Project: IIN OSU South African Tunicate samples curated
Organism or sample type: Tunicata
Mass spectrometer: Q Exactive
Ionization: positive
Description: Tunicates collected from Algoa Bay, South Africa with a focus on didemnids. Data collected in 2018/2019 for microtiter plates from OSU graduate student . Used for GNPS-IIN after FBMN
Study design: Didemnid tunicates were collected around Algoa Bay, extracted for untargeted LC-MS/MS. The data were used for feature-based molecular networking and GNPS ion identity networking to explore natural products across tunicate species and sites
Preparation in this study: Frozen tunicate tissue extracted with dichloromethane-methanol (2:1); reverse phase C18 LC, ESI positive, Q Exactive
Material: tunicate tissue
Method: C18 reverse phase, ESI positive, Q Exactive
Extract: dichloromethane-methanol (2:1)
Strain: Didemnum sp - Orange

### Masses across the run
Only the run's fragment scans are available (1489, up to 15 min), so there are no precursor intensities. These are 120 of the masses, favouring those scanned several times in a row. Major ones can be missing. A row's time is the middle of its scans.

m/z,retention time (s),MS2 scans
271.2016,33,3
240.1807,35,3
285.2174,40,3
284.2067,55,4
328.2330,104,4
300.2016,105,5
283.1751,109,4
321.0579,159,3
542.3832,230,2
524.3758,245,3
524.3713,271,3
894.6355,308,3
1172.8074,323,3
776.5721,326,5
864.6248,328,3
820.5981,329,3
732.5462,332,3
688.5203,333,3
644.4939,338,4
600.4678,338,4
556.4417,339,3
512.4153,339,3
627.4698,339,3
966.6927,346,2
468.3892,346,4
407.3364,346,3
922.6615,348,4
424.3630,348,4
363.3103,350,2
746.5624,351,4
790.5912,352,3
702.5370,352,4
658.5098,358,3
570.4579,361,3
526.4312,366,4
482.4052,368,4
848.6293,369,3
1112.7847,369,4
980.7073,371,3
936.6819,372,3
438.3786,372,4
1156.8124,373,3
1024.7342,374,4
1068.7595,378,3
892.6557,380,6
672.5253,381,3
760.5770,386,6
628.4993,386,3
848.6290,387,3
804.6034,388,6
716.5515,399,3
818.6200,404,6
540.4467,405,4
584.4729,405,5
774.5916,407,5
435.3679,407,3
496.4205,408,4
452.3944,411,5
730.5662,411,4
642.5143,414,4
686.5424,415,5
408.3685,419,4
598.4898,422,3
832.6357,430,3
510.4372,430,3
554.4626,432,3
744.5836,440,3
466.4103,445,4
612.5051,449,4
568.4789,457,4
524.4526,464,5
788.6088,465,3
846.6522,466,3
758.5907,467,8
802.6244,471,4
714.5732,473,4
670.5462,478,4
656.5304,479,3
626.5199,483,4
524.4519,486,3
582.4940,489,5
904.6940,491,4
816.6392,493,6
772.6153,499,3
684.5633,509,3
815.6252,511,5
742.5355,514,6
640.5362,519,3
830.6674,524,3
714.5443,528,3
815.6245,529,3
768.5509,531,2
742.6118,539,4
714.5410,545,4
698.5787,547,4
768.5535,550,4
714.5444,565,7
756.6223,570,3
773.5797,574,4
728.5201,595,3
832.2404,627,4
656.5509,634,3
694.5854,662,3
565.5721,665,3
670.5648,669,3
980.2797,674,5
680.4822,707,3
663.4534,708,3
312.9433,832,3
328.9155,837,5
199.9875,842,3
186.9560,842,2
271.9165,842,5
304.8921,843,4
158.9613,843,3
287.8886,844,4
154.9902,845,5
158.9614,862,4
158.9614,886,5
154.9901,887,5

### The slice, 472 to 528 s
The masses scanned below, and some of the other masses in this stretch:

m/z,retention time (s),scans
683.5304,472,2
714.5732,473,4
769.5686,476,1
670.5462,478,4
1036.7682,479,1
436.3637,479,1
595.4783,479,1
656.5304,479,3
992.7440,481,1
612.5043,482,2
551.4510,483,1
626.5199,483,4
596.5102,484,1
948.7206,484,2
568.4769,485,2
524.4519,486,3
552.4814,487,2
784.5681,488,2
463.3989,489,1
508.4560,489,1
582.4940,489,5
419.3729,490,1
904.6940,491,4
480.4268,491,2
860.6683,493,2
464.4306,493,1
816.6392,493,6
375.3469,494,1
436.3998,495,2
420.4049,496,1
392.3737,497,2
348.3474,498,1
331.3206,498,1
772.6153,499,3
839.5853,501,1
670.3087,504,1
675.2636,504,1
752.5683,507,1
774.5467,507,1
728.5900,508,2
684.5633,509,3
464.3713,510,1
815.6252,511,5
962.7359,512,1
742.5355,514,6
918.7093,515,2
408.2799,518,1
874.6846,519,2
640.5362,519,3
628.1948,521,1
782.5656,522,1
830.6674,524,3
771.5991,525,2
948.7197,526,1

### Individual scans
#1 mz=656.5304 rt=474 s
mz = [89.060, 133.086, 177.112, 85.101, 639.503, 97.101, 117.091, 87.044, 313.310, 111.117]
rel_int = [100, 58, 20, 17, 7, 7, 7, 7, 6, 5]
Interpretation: Tentatively CCCCCCCCCCCCCCCCOCCOCCOCCOCCOCCOCCOCCOCCOCCO or a related isomer (C34H70O10, [M+NH4]+).
Assigned peaks:
639.503 = C34H71O10+ loss of NH3
313.310 = C20H41O2+
117.091 = C6H13O2+
111.117 = C8H15+
97.101 = C7H13+
87.044 = C4H7O2+
85.101 = C6H13+

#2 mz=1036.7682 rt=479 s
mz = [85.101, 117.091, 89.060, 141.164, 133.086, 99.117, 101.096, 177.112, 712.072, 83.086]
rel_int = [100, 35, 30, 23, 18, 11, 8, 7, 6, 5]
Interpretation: Low-mass fragments fit 141.164 C10H21+, 117.091 C6H13O2+, 101.096 C6H13O+, 99.117 C7H15+, 89.060 C4H9O2+, 85.101 C6H13+, 83.086 C6H11+. Possible markers: 89.060 (polyethylene glycol unit).

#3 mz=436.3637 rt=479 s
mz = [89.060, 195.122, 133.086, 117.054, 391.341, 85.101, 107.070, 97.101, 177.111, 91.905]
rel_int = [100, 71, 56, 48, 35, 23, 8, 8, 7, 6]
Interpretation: Likely formula C23H46O6 ([M+NH4]+, ion C23H50NO6+).
Possible structures for C23H46O6 [M+NH4]+ (probability):
CCCCCCCCCCCCCCOCCOCCOCCOCCOC=O (in silico) 0.14
none of these 0.86
Assigned peaks:
391.341 = C22H47O5+ loss of CH3NO
195.122 = C8H19O5+
117.054 = C5H9O3+
107.070 = C4H11O3+
97.101 = C7H13+
85.101 = C6H13+

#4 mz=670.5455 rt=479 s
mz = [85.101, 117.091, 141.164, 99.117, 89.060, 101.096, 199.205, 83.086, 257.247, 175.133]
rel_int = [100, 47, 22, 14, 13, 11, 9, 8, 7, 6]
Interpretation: Likely formula C35H72O10 ([M+NH4]+, ion C35H76NO10+).
Possible structures for C35H72O10 [M+NH4]+ (probability):
CCCCCCCCCCOCC(C)OCC(C)OCC(C)OCC(C)OCC(C)OCC(C)OCC(C)OCCOCCO (in silico) 0.19
none of these 0.81
Assigned peaks:
257.247 = C16H33O2+
199.205 = C13H27O+
175.133 = C9H19O3+
141.164 = C10H21+
117.091 = C6H13O2+
101.096 = C6H13O+
99.117 = C7H15+
85.101 = C6H13+
83.086 = C6H11+

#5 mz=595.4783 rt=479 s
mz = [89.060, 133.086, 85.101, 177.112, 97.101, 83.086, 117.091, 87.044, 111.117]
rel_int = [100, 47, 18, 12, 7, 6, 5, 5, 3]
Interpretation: Best ion formula, uncertain: C32H67O9+.
Assigned peaks:
117.091 = C6H13O2+
97.101 = C7H13+
87.044 = C4H7O2+
85.101 = C6H13+
83.086 = C6H11+

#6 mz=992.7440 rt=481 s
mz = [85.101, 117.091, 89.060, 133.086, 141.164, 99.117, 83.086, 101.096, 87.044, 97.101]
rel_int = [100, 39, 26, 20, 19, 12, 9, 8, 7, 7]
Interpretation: Low-mass fragments fit 141.164 C10H21+, 117.091 C6H13O2+, 99.117 C7H15+, 97.101 C7H13+, 89.060 C4H9O2+, 87.044 C4H7O2+, 85.101 C6H13+, 83.086 C6H11+. Possible markers: 89.060 (polyethylene glycol unit).

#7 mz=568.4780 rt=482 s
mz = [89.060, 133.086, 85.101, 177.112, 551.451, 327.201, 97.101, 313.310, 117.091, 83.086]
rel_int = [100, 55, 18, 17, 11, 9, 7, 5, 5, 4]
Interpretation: Tentatively CCCCCCCCCCCCCCCCOCCOCCOCCOCCOCCOCCOCCO or a related isomer (C30H62O8, [M+NH4]+).
Assigned peaks:
551.451 = C30H63O8+ loss of NH3
327.201 = C14H31O8+
117.091 = C6H13O2+
97.101 = C7H13+
85.101 = C6H13+
83.086 = C6H11+

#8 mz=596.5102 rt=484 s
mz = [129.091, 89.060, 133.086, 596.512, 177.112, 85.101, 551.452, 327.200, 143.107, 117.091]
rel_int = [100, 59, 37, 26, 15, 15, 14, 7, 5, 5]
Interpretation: Best ion formula, uncertain: C32H70NO8+.
Possible structures for C32H66O8 [M+NH4]+ (probability):
CCCCCCCCCCCCCCCCCCOCCOCCOCCOCCOCCOCCOCCO 0.36
none of these 0.64
Assigned peaks:
596.512 = precursor
551.452 = C30H63O8+ loss of C2H7N
327.200 = C14H31O8+
143.107 = C8H15O2+
129.091 = C7H13O2+
117.091 = C6H13O2+
85.101 = C6H13+

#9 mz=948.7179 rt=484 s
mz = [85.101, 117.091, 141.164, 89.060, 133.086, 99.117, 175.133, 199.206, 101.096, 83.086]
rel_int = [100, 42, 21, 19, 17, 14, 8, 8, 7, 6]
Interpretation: Low-mass fragments fit 141.164 C10H21+, 117.091 C6H13O2+, 101.096 C6H13O+, 99.117 C7H15+, 89.060 C4H9O2+, 85.101 C6H13+, 83.086 C6H11+. Possible markers: 89.060 (polyethylene glycol unit).

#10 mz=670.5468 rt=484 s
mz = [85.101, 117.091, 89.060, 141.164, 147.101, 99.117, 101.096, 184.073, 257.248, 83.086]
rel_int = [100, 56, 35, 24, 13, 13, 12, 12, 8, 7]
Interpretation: Likely formula C35H72O10 ([M+NH4]+, ion C35H76NO10+).
Possible structures for C35H72O10 [M+NH4]+ (probability):
CCCCCCCCCCOCC(C)OCC(C)OCC(C)OCC(C)OCC(C)OCC(C)OCC(C)OCCOCCO (in silico) 0.19
none of these 0.81
Assigned peaks:
257.248 = C16H33O2+
147.101 = C7H15O3+
141.164 = C10H21+
117.091 = C6H13O2+
101.096 = C6H13O+
99.117 = C7H15+
85.101 = C6H13+
83.086 = C6H11+

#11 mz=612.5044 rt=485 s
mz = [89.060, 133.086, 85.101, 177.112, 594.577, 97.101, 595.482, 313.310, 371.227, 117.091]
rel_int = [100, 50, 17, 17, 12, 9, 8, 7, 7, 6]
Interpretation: Tentatively CCCCCCCCCCCCCCCCOCCOCCOCCOCCOCCOCCOCCOCCO or a related isomer (C32H66O9, [M+NH4]+). Class: Organooxygen compounds.
Assigned peaks:
371.227 = C16H35O9+
313.310 = C20H41O2+
117.091 = C6H13O2+
97.101 = C7H13+
85.101 = C6H13+

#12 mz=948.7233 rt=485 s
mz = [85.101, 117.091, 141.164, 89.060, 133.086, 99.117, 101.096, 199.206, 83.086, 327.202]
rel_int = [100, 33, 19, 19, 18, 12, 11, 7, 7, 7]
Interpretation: Low-mass fragments fit 141.164 C10H21+, 117.091 C6H13O2+, 101.096 C6H13O+, 99.117 C7H15+, 89.060 C4H9O2+, 85.101 C6H13+, 83.086 C6H11+. Possible markers: 89.060 (polyethylene glycol unit).

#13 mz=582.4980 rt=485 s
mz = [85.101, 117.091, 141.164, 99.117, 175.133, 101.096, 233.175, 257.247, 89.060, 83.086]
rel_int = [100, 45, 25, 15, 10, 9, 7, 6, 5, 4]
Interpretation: Low-mass fragments fit 141.164 C10H21+, 117.091 C6H13O2+, 101.096 C6H13O+, 99.117 C7H15+, 89.060 C4H9O2+, 85.101 C6H13+.

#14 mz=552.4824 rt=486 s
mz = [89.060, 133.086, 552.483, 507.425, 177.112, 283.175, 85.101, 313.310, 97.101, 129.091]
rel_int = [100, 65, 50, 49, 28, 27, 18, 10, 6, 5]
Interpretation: Likely formula C30H62O7 ([M+NH4]+, ion C30H66NO7+).
Possible structures for C30H62O7 [M+NH4]+ (probability):
CCCCCCCCCCCCCCCCCCOCCOCCOCCOCCOCCOCCO 0.53
none of these 0.47
Assigned peaks:
552.483 = precursor
507.425 = C28H59O7+ loss of C2H7N
283.175 = C12H27O7+
129.091 = C7H13O2+
97.101 = C7H13+
85.101 = C6H13+

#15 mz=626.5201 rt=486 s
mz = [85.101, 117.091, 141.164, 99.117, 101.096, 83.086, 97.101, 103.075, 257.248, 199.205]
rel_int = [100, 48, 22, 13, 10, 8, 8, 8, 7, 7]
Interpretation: Best ion formula, uncertain: C33H72NO9+.
Possible structures for C33H68O9 [M+NH4]+ (probability):
CCCCCCCCCCOCC(C)OCC(C)OCC(C)OCC(C)OCC(C)OCC(C)OCCOCCOC (in silico) 0.08
CCCCCCCCCCOCC(C)OCC(C)OCC(C)OCC(C)OCC(C)OCC(C)OCC(C)OCCO (in silico) 0.04
none of these 0.88
Assigned peaks:
257.248 = C16H33O2+
199.205 = C13H27O+
141.164 = C10H21+
117.091 = C6H13O2+
103.075 = C5H11O2+
101.096 = C6H13O+
99.117 = C7H15+
97.101 = C7H13+
85.101 = C6H13+
83.086 = C6H11+

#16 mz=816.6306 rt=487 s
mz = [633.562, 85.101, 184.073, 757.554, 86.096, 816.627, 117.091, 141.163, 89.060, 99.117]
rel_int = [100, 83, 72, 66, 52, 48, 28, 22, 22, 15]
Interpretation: Losses from the precursor: C3H9N to 757.554. Low-mass fragments fit 141.163 C10H21+, 99.117 C7H15+, 89.060 C4H9O2+, 86.096 C5H12N+, 85.101 C6H13+. Possible markers: 89.060 (polyethylene glycol unit).

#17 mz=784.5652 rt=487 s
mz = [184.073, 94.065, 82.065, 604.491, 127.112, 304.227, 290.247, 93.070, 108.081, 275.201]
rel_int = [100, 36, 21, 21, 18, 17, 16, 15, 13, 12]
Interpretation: Low-mass fragments fit 127.112 C8H15O+, 108.081 C7H10N+, 94.065 C6H8N+, 93.070 C7H9+, 82.065 C5H8N+.

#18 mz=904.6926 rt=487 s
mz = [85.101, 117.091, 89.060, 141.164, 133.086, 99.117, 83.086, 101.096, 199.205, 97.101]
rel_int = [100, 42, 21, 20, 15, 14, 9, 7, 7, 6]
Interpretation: Best ion formula, uncertain: C46H98NO15+.
Possible structures for C46H94O15 [M+NH4]+ (probability):
CCCCCCCCCCOCC(C)OCC(C)OCC(C)OCC(C)OCC(C)OCC(C)OCC(C)OCC(C)OCCOCCOCCOCCOCCOCCO (in silico) 0.16
none of these 0.84
Assigned peaks:
199.205 = C13H27O+
141.164 = C10H21+
117.091 = C6H13O2+
101.096 = C6H13O+
99.117 = C7H15+
97.101 = C7H13+
89.060 = C4H9O2+
85.101 = C6H13+
83.086 = C6H11+

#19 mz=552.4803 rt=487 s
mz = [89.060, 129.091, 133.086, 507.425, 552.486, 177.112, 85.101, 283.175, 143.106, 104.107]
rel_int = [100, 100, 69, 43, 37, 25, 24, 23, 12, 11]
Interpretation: Likely formula C30H62O7 ([M+NH4]+, ion C30H66NO7+).
Assigned peaks:
552.486 = precursor
507.425 = C28H59O7+ loss of C2H7N
283.175 = C12H27O7+
143.106 = C8H15O2+
129.091 = C7H13O2+
85.101 = C6H13+

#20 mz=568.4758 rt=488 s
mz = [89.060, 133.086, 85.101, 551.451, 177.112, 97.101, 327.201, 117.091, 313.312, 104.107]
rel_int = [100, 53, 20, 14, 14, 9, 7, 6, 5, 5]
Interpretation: Tentatively CCCCCCCCCCCCCCCCOCCOCCOCCOCCOCCOCCOCCO or a related isomer (C30H62O8, [M+NH4]+). Class: Organooxygen compounds.
Assigned peaks:
551.451 = C30H63O8+ loss of NH3
327.201 = C14H31O8+
117.091 = C6H13O2+
97.101 = C7H13+
85.101 = C6H13+

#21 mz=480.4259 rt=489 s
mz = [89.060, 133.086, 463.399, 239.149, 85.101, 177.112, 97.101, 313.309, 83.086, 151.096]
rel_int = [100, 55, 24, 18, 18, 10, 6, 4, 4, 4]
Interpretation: Tentatively 2-[2-[2-[2-(2-hexadecoxyethoxy)ethoxy]ethoxy]ethoxy]ethanol, CCCCCCCCCCCCCCCCOCCOCCOCCOCCOCCO or a related isomer (C26H54O6, [M+NH4]+). Class: Organooxygen compounds.
Assigned peaks:
463.399 = C26H55O6+ loss of NH3
239.149 = C10H23O6+
97.101 = C7H13+
85.101 = C6H13+

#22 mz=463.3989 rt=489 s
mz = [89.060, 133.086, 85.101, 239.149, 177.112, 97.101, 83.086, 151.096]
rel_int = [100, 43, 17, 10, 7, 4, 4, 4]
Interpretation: Appears at about the same time as scan 21, and together they fit one molecule, C26H54O6, as [M+NH4]+ there and [M+H]+ here. That would make the ion C26H55O6+.
Assigned peaks:
239.149 = C10H23O6+
97.101 = C7H13+
85.101 = C6H13+

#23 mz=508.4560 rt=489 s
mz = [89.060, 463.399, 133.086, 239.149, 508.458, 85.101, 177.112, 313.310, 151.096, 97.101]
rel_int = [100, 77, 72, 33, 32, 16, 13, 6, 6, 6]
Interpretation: Losses from the precursor: C2H7N to 463.399. Low-mass fragments fit 97.101 C7H13+, 89.060 C4H9O2+, 85.101 C6H13+. Possible markers: 89.060 (polyethylene glycol unit).

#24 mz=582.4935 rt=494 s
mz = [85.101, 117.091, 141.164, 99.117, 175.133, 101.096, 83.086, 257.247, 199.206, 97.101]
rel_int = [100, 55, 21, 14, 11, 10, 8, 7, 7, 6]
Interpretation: Likely formula C31H64O8 ([M+NH4]+, ion C31H68NO8+). Class: Organooxygen compounds.
Possible structures for C31H64O8 [M+NH4]+ (probability):
CCCCCCCCCCOCC(C)OCC(C)OCC(C)OCC(C)OCC(C)OCC(C)OCC(C)O (in silico) 0.19
none of these 0.81
Assigned peaks:
257.247 = C16H33O2+
199.206 = C13H27O+
175.133 = C9H19O3+
141.164 = C10H21+
117.091 = C6H13O2+
101.096 = C6H13O+
99.117 = C7H15+
97.101 = C7H13+
85.101 = C6H13+
83.086 = C6H11+

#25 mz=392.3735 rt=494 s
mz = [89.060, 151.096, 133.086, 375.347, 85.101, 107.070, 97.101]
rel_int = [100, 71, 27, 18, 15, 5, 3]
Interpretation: [M+NH4]+ of C22H46O4; probably 2-[2-(2-hexadecoxyethoxy)ethoxy]ethanol, CCCCCCCCCCCCCCCCOCCOCCOCCO or a near isomer. Class: Organooxygen compounds.
Assigned peaks:
375.347 = C22H47O4+ loss of NH3
151.096 = C6H15O4+
107.070 = C4H11O3+
85.101 = C6H13+

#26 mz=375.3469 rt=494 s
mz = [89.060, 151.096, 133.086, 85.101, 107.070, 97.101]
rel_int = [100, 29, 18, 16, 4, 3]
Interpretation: Comes out with scan 25, and the two masses fit one molecule, C22H46O4, as [M+NH4]+ there and [M+H]+ here. So this ion is probably C22H47O4+.
Assigned peaks:
151.096 = C6H15O4+
107.070 = C4H11O3+
85.101 = C6H13+

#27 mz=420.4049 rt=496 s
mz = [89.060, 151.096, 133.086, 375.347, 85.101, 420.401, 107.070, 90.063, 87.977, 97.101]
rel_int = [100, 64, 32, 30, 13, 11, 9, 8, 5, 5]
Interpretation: Tentatively 2-[2-(2-octadecoxyethoxy)ethoxy]ethanol, CCCCCCCCCCCCCCCCCCOCCOCCOCCO or a related isomer (C24H50O4, [M+NH4]+).
Possible structures for C24H50O4 [M+NH4]+ (probability):
2-[2-(2-octadecoxyethoxy)ethoxy]ethanol, CCCCCCCCCCCCCCCCCCOCCOCCOCCO 0.38
CC(C)CCCCCCCCCCCCCCCOCCOCCOCCO (in silico) 0.03
none of these 0.59
Assigned peaks:
420.401 = precursor
375.347 = C22H47O4+ loss of C2H7N
151.096 = C6H15O4+
107.070 = C4H11O3+
97.101 = C7H13+
85.101 = C6H13+

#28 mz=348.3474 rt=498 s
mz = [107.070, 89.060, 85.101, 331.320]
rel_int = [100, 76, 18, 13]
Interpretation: Likely formula C20H42O3 ([M+NH4]+, ion C20H46NO3+).
Possible structures for C20H42O3 [M+NH4]+ (probability):
2-(2-hexadecoxyethoxy)ethanol, CCCCCCCCCCCCCCCCOCCOCCO 0.45
none of these 0.55
Assigned peaks:
331.320 = C20H43O3+ loss of NH3
107.070 = C4H11O3+
85.101 = C6H13+

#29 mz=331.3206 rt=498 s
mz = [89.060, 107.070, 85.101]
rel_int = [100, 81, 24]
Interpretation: Comes out with scan 28, and together they fit one molecule, C20H42O3, as [M+NH4]+ there and [M+H]+ here. The ion is then C20H43O3+.
Possible structures for C20H42O3 [M+H]+ (probability):
2-(2-hexadecoxyethoxy)ethanol, CCCCCCCCCCCCCCCCOCCOCCO 0.46
1-O-hexadecyl-2-O-methyl-glycerol, CCCCCCCCCCCCCCCCOCC(CO)OC 0.06
none of these 0.48
Assigned peaks:
107.070 = C4H11O3+
85.101 = C6H13+

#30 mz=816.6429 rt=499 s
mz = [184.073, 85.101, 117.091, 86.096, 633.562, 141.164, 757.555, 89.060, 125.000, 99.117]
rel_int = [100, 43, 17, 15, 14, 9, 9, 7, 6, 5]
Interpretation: PC 38:1, C46H90NO8P, [M+H]+; phosphatidylcholine by its class-specific fragments. Sum composition; the individual chains are not resolved.
Assigned peaks:
633.562 = C44H73O2+
184.073 = C5H15NO4P+
141.164 = C10H21+
125.000 = C2H6O4P+
117.091 = C6H13O2+
99.117 = C7H15+
86.096 = C5H12N+
85.101 = C6H13+

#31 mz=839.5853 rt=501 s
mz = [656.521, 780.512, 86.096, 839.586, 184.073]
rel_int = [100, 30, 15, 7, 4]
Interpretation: Losses from the precursor: C3H9N to 780.512. Low-mass fragments fit 86.096 C5H12N+.

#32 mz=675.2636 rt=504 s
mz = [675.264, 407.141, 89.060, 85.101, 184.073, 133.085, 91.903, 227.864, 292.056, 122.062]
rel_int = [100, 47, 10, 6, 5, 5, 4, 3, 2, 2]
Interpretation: Low-mass fragments fit 89.060 C4H9O2+, 85.101 C6H13+. Possible markers: 89.060 (polyethylene glycol unit).

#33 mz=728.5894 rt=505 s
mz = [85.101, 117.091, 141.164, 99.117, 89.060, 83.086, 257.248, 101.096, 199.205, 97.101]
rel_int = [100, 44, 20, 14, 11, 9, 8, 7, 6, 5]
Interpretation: Low-mass fragments fit 141.164 C10H21+, 117.091 C6H13O2+, 101.096 C6H13O+, 99.117 C7H15+, 97.101 C7H13+, 89.060 C4H9O2+, 85.101 C6H13+, 83.086 C6H11+.

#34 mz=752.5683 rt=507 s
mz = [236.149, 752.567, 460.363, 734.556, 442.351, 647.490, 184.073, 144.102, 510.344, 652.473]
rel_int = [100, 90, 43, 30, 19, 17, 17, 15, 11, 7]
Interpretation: Ion C43H78NO9+; neutral C43H77NO9, RDBE 6; structure open.
Assigned peaks:
752.567 = precursor
734.556 = C43H76NO8+ loss of H2O
647.490 = C39H67O7+
510.344 = C28H48NO7+
460.363 = C25H50NO6+
442.351 = C25H48NO5+
236.149 = C10H22NO5+
144.102 = C7H14NO2+

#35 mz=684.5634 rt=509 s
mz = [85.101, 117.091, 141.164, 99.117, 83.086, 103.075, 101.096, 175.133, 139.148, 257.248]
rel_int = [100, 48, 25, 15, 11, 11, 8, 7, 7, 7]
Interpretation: Likely formula C36H74O10 ([M+NH4]+, ion C36H78NO10+).
Possible structures for C36H74O10 [M+NH4]+ (probability):
CCCCCCCCCCOCC(C)OCC(C)OCC(C)OCC(C)OCC(C)OCC(C)OCC(C)OCCOCCOC (in silico) 0.07
CCCCCCCCCCCCOCC(C)OCC(C)OCC(C)OCC(C)OCC(C)OCC(C)OCCOCCOCCO 0.05
none of these 0.88
Assigned peaks:
257.248 = C16H33O2+
175.133 = C9H19O3+
141.164 = C10H21+
139.148 = C10H19+
117.091 = C6H13O2+
103.075 = C5H11O2+
101.096 = C6H13O+
99.117 = C7H15+
85.101 = C6H13+
83.086 = C6H11+

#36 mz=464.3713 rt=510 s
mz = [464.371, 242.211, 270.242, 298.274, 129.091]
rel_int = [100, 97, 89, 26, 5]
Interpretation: Ranked ion formulas (unconfirmed): C28H50NO4+ 0.54. Under C28H50NO4+: fragments: 298.274 C18H36NO2+, 270.242 C16H32NO2+, 242.211 C14H28NO2+, 129.091 C7H13O2+.

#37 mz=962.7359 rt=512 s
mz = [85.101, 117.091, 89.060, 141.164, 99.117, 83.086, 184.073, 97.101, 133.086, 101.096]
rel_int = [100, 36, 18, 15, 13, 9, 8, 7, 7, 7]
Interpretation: Low-mass fragments fit 141.164 C10H21+, 117.091 C6H13O2+, 101.096 C6H13O+, 99.117 C7H15+, 97.101 C7H13+, 89.060 C4H9O2+, 85.101 C6H13+, 83.086 C6H11+. Possible markers: 89.060 (polyethylene glycol unit).

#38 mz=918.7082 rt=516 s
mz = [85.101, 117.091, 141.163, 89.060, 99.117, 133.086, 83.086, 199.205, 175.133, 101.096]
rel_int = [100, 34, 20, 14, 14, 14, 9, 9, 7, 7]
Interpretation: Low-mass fragments fit 141.163 C10H21+, 117.091 C6H13O2+, 101.096 C6H13O+, 99.117 C7H15+, 89.060 C4H9O2+, 85.101 C6H13+, 83.086 C6H11+.

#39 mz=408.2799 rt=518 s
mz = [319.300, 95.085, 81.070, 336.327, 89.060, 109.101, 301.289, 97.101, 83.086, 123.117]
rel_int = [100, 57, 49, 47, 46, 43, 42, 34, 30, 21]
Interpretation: Low-mass fragments fit 123.117 C9H15+, 109.101 C8H13+, 97.101 C7H13+, 95.085 C7H11+, 89.060 C4H9O2+, 83.086 C6H11+, 81.070 C6H9+. Possible markers: 89.060 (polyethylene glycol unit).

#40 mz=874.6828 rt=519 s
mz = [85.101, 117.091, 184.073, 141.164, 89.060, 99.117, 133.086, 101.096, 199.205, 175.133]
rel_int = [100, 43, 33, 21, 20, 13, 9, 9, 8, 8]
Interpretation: Low-mass fragments fit 141.164 C10H21+, 117.091 C6H13O2+, 101.096 C6H13O+, 99.117 C7H15+, 89.060 C4H9O2+, 85.101 C6H13+. Possible markers: 89.060 (polyethylene glycol unit).

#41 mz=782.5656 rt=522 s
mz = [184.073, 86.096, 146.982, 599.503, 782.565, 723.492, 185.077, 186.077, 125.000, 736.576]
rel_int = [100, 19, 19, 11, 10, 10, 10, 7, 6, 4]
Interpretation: Ion formula C42H82NNaO8P+; adduct and structure open.
Assigned peaks:
782.565 = precursor
723.492 = C39H73NaO8P+ loss of C3H9N
146.982 = C2H5NaO4P+
86.096 = C5H12N+

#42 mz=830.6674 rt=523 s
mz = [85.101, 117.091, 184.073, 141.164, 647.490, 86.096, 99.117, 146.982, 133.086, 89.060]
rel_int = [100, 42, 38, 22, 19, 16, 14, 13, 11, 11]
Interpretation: Low-mass fragments fit 141.164 C10H21+, 117.091 C6H13O2+, 99.117 C7H15+, 89.060 C4H9O2+, 86.096 C5H12N+, 85.101 C6H13+.

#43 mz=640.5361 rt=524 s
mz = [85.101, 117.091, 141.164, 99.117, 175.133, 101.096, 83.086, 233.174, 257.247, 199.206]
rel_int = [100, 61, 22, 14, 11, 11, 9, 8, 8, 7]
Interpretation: Likely formula C34H70O9 ([M+NH4]+, ion C34H74NO9+).
Possible structures for C34H70O9 [M+NH4]+ (probability):
CCCCCCCCCCOCC(C)OCC(C)OCC(C)OCC(C)OCC(C)OCC(C)OCC(C)OCC(C)O (in silico) 0.19
none of these 0.81
Assigned peaks:
257.247 = C16H33O2+
233.174 = C12H25O4+
199.206 = C13H27O+
175.133 = C9H19O3+
141.164 = C10H21+
117.091 = C6H13O2+
101.096 = C6H13O+
99.117 = C7H15+
85.101 = C6H13+
83.086 = C6H11+

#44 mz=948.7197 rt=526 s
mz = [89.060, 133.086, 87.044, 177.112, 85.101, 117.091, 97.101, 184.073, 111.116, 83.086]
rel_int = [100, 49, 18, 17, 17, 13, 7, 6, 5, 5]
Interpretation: Likely formula C48H98O16 ([M+NH4]+, ion C48H102NO16+).
Possible structures for C48H98O16 [M+NH4]+ (probability):
CCCCCCCCCCCCCCCCCCOCCOCCOCCOCCOCCOCCOCCOCCOCCOCCOCCOCCOCCOCCOCCO 0.48
none of these 0.52
Assigned peaks:
117.091 = C6H13O2+
111.116 = C8H15+
97.101 = C7H13+
89.060 = C4H9O2+
87.044 = C4H7O2+
85.101 = C6H13+
83.086 = C6H11+

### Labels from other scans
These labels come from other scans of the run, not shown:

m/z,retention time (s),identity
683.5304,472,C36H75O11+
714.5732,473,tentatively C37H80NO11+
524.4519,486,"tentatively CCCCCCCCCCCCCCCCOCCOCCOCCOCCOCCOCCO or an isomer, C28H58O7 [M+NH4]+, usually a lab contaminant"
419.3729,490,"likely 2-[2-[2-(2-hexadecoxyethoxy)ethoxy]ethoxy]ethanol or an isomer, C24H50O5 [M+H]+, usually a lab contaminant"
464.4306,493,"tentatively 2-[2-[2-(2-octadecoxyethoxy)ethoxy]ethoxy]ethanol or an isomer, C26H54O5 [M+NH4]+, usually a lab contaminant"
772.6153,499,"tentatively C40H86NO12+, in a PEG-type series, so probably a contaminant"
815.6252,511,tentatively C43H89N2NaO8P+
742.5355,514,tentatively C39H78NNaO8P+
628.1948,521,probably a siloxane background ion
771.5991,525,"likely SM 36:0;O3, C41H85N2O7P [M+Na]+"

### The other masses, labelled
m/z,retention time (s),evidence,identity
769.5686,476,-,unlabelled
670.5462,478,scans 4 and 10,probably C35H72O10 [M+NH4]+
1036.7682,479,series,"probably a PEG-type polymer or detergent, in a series 44.026 Da apart in neutral mass"
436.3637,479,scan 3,probably C23H46O6 [M+NH4]+
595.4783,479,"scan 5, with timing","probably [M+H]+ of the molecule that gives 612.5043 (tentatively CCCCCCCCCCCCCCCCOCCOCCOCCOCCOCCOCCOCCOCCO or an isomer), usually a lab contaminant"
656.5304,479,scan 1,"tentatively CCCCCCCCCCCCCCCCOCCOCCOCCOCCOCCOCCOCCOCCOCCO or an isomer, C34H70O10 [M+NH4]+, usually a lab contaminant"
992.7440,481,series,"probably a PEG-type polymer or detergent, in a series 44.026 Da apart in neutral mass"
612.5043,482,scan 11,"tentatively CCCCCCCCCCCCCCCCOCCOCCOCCOCCOCCOCCOCCOCCO or an isomer, C32H66O9 [M+NH4]+, usually a lab contaminant"
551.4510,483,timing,"probably [M+H]+ of the molecule that gives 568.4769 (tentatively CCCCCCCCCCCCCCCCOCCOCCOCCOCCOCCOCCOCCO or an isomer), usually a lab contaminant"
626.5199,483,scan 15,tentatively C33H72NO9+
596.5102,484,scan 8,tentatively C32H70NO8+
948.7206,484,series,"probably a PEG-type polymer or detergent, in a series 44.026 Da apart in neutral mass"
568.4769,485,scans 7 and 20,"tentatively CCCCCCCCCCCCCCCCOCCOCCOCCOCCOCCOCCOCCO or an isomer, C30H62O8 [M+NH4]+, usually a lab contaminant"
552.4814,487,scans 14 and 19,probably C30H62O7 [M+NH4]+
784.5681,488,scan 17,unlabelled
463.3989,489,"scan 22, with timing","probably [M+H]+ of the molecule that gives 480.4268 (C26H54O6), usually a lab contaminant"
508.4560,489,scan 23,unlabelled
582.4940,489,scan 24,probably C31H64O8 [M+NH4]+
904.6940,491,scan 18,"tentatively C46H98NO15+, in a PEG-type series, so probably a contaminant"
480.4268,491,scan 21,"tentatively 2-[2-[2-[2-(2-hexadecoxyethoxy)ethoxy]ethoxy]ethoxy]ethanol or an isomer, C26H54O6 [M+NH4]+, usually a lab contaminant"
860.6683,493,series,"probably a PEG-type polymer or detergent, in a series 44.026 Da apart in neutral mass"
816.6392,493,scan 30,"PC 38:1, C46H90NO8P [M+H]+, though it lies in a PEG-type series"
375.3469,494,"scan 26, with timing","probably [M+H]+ of the molecule that gives 392.3737 (likely 2-[2-(2-hexadecoxyethoxy)ethoxy]ethanol or an isomer), usually a lab contaminant"
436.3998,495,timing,"probably [M+NH4]+ of the molecule that gives 419.3729 (C24H50O5), usually a lab contaminant"
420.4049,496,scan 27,"tentatively 2-[2-(2-octadecoxyethoxy)ethoxy]ethanol or an isomer, C24H50O4 [M+NH4]+, usually a lab contaminant"
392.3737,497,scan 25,"likely 2-[2-(2-hexadecoxyethoxy)ethoxy]ethanol or an isomer, C22H46O4 [M+NH4]+, usually a lab contaminant"
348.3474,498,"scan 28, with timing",probably [M+NH4]+ of the molecule that gives 331.3206 (C20H42O3)
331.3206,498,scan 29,probably C20H42O3 [M+H]+
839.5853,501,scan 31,unlabelled
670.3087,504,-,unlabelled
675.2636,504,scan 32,unlabelled
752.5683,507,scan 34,C43H78NO9+
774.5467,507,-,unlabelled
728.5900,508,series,"probably a PEG-type polymer or detergent, in a series 44.026 Da apart in neutral mass"
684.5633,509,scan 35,"probably C36H74O10 [M+NH4]+, in a PEG-type series, so probably a contaminant"
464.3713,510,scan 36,unlabelled
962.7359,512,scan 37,unlabelled
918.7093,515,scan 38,unlabelled
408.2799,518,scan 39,unlabelled
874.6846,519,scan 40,unlabelled
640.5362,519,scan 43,"probably C34H70O9 [M+NH4]+, in a PEG-type series, so probably a contaminant"
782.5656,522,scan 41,C42H82NNaO8P+
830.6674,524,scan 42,unlabelled
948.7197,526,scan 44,"probably C48H98O16 [M+NH4]+, in a PEG-type series, so probably a contaminant"

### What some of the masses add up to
- At 482 s, 2 masses probably come from one molecule, tentatively CCCCCCCCCCCCCCCCOCCOCCOCCOCCOCCOCCOCCOCCO or an isomer (C32H66O9), usually a lab contaminant: 612.5043 [M+NH4]+ and 595.4783 [M+H]+.
- At 485 s, 2 masses probably come from one molecule, tentatively CCCCCCCCCCCCCCCCOCCOCCOCCOCCOCCOCCOCCO or an isomer (C30H62O8), usually a lab contaminant: 568.4769 [M+NH4]+ and 551.4510 [M+H]+.
- At 490 s, 2 masses probably come from one molecule, likely 2-[2-[2-(2-hexadecoxyethoxy)ethoxy]ethoxy]ethanol or an isomer (C24H50O5), usually a lab contaminant: 419.3729 [M+H]+ and 436.3998 [M+NH4]+.
- At 491 s, 2 masses probably come from one molecule, tentatively 2-[2-[2-[2-(2-hexadecoxyethoxy)ethoxy]ethoxy]ethoxy]ethanol or an isomer (C26H54O6), usually a lab contaminant: 480.4268 [M+NH4]+ and 463.3989 [M+H]+.
- At 497 s, 2 masses probably come from one molecule, likely 2-[2-(2-hexadecoxyethoxy)ethoxy]ethanol or an isomer (C22H46O4), usually a lab contaminant: 392.3737 [M+NH4]+ and 375.3469 [M+H]+.
- At 498 s, 2 masses probably come from one molecule, C20H42O3: 331.3206 [M+H]+ and 348.3474 [M+NH4]+.